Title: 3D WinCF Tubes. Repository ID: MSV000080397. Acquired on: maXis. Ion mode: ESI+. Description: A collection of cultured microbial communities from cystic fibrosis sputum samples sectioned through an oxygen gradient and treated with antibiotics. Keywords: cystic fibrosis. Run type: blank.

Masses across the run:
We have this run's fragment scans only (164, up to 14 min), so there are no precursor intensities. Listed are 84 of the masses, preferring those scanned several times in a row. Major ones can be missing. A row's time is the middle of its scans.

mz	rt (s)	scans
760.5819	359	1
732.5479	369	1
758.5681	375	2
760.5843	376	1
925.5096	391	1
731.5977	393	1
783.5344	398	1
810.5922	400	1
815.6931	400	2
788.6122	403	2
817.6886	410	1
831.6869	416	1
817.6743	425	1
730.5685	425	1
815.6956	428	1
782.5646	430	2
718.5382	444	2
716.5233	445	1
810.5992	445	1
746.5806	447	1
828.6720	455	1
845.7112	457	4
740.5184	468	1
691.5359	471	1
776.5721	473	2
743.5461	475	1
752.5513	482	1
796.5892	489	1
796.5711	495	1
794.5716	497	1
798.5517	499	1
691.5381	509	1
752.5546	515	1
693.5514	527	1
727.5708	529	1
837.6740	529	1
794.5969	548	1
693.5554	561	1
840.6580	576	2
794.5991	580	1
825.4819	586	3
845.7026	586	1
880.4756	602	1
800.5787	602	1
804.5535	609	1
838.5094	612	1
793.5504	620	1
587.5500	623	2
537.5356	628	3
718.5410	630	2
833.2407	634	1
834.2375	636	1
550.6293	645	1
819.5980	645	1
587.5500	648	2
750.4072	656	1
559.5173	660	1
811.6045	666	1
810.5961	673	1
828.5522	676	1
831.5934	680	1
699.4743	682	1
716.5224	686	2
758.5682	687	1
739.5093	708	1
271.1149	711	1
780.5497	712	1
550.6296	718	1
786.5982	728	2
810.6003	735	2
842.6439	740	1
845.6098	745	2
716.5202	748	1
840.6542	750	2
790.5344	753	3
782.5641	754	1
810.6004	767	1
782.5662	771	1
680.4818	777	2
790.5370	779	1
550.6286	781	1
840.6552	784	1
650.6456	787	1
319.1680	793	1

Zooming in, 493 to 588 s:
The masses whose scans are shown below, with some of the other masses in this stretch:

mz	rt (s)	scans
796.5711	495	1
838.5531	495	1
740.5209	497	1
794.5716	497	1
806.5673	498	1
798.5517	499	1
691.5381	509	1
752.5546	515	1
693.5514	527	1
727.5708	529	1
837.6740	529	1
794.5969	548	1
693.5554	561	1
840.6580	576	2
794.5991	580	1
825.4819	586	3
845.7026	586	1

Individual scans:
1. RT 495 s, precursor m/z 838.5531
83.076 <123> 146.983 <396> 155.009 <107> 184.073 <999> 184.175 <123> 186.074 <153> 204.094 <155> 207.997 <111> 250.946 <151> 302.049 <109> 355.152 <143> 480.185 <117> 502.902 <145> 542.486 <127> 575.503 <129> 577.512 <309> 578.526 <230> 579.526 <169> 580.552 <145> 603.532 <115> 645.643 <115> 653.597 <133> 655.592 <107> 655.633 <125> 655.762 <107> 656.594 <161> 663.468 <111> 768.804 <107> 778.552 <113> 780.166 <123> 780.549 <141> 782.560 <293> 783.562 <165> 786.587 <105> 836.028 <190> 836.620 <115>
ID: Ion formula probably C46H81NO10P+. This scan alone may not settle the call. Confidence 0.73.
Annotated peaks: 155.009 C3H8O5P+; 575.503 C37H67O4+; 603.532 C39H71O4+; 656.594 C43H78NO3+ (loss of C3H3O7P); 780.549 C44H79NO8P+ (loss of C2H2O2); 782.560 C44H81NO8P+ (loss of C2O2)

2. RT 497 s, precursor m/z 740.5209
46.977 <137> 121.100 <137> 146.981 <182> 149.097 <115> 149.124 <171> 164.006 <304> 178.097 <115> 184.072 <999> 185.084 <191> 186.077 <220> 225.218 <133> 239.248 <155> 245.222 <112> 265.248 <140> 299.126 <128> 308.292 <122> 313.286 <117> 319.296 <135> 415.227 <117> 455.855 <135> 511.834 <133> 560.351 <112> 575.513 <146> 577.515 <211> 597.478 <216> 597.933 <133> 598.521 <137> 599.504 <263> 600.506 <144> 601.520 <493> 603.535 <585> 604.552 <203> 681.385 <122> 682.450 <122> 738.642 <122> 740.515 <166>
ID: Ion formula probably C41H75NO8P+. Confidence 0.80. Class: Glycerophospholipids.
Annotated peaks: 121.100 C9H13+; 149.097 C10H13O+; 308.292 C20H38NO+; 313.286 C23H37+; 319.296 C22H39O+; 577.515 C37H69O4+ (loss of C4H6NO4P); 598.521 C39H68NO3+ (loss of C2H7O5P); 599.504 C39H67O4+ (loss of C2H8NO4P); 600.506 C35H71NO4P+ (loss of C6H4O4); 601.520 C39H69O4+ (loss of C2H6NO4P); 603.535 C39H71O4+ (loss of C2H4NO4P); 740.515 precursor

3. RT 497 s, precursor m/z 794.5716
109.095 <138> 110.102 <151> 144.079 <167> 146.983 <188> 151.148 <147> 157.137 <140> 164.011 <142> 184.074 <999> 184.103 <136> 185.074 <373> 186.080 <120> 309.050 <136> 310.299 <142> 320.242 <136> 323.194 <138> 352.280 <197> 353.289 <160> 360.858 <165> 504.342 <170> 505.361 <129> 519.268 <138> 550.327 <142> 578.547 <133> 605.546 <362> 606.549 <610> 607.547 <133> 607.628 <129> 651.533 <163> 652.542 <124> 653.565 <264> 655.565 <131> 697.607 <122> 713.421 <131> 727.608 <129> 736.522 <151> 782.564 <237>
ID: Ion formula probably C45H81NO8P+. Confidence 0.57.
Annotated peaks: 151.148 C11H19+; 309.050 C14H14O6P+; 320.242 C16H34NO5+; 504.342 C26H51NO6P+; 505.361 C27H54O6P+; 550.327 C30H49NO6P+; 578.547 C37H72NO3+; 605.546 C39H73O4+ (loss of C6H8NO4P); 607.547 C42H71O2+ (loss of C3H10NO6P); 652.542 C39H75NO4P+ (loss of C6H6O4); 655.565 C43H75O4+ (loss of C2H6NO4P); 736.522 C42H75NO7P+ (loss of C3H6O)

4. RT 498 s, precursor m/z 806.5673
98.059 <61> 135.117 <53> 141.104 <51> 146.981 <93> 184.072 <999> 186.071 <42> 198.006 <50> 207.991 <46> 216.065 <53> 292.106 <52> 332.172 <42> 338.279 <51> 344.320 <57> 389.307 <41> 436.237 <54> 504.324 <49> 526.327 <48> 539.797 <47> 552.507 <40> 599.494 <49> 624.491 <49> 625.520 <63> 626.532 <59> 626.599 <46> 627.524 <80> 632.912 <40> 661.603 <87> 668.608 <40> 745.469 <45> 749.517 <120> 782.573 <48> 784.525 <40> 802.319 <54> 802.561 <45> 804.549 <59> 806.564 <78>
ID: Likely the lipid PC 38:6 (C46H80NO8P, [M+H]+). Confidence 0.74.
Annotated peaks: 98.059 C5H8NO+; 135.117 C10H15+; 216.065 C12H10NO3+; 338.279 C17H41NO3P+; 504.324 C29H47NO4P+; 526.327 C28H49NO6P+; 806.564 precursor

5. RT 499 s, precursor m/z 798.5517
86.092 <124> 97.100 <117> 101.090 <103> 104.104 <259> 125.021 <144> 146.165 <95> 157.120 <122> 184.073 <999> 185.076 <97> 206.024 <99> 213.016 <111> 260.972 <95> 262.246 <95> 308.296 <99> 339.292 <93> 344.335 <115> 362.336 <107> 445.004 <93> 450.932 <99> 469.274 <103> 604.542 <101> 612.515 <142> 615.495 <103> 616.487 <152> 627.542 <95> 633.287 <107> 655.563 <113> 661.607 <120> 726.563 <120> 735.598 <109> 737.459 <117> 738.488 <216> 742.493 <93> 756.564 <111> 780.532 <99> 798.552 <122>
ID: By mass alone: 146.165 C7H20N3+, 97.100 C7H13+.

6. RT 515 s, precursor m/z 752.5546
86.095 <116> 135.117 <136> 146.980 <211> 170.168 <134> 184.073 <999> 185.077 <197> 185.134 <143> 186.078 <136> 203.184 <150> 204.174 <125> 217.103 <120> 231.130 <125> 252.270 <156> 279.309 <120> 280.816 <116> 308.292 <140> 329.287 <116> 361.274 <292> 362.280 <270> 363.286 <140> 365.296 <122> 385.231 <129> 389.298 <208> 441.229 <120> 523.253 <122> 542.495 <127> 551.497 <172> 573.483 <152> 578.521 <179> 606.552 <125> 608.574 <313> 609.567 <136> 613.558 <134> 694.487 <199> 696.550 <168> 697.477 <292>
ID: Ion formula probably C43H79NO7P+.
Annotated peaks: 86.095 C5H12N+; 135.117 C10H15+; 204.174 C14H22N+; 252.270 C17H34N+; 308.292 C20H38NO+; 361.274 C23H37O3+; 362.280 C19H41NO3P+; 363.286 C23H39O3+; 573.483 C37H65O4+ (loss of C6H14NO3P); 578.521 C33H73NO4P+ (loss of C10H6O3); 608.574 C42H74NO+ (loss of CH5O6P); 613.558 C41H73O3+ (loss of C2H6NO4P)

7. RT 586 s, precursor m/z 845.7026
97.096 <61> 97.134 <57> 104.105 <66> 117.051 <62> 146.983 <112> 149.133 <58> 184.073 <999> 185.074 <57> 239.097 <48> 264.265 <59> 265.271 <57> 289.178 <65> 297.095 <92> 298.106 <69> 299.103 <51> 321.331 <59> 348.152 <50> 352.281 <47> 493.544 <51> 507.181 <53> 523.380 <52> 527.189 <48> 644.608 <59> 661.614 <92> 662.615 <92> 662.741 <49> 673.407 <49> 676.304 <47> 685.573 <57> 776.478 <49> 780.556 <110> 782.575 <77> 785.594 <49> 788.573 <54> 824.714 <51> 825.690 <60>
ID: A weak lead: PC O-40:2, C48H94NO7P, [M+NH4]+. This scan alone may not settle the call. Confidence 0.56.
Annotated peaks: 149.133 C11H17+; 289.178 C18H25O3+; 352.281 C21H38NO3+; 493.544 C33H69N2+; 644.608 C39H83NO3P+; 661.614 C43H81O4+; 662.615 C39H85NO4P+ (loss of C9H13NO3)

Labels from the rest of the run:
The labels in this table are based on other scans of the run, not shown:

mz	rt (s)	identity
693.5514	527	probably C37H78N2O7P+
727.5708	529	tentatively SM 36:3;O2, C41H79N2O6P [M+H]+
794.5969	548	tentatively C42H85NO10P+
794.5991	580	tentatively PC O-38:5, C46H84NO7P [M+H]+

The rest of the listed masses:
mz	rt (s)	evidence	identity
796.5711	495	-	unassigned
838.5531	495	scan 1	tentatively C46H81NO10P+
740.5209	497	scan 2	tentatively C41H75NO8P+
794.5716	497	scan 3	tentatively C45H81NO8P+
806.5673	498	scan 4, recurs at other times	likely PC 38:6, C46H80NO8P [M+H]+ (perhaps background, or a peak's tail)
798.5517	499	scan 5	unassigned
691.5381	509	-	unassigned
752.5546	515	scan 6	tentatively C43H79NO7P+
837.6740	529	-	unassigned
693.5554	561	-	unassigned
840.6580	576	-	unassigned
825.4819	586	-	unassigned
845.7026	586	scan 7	tentatively PC O-40:2, C48H94NO7P [M+NH4]+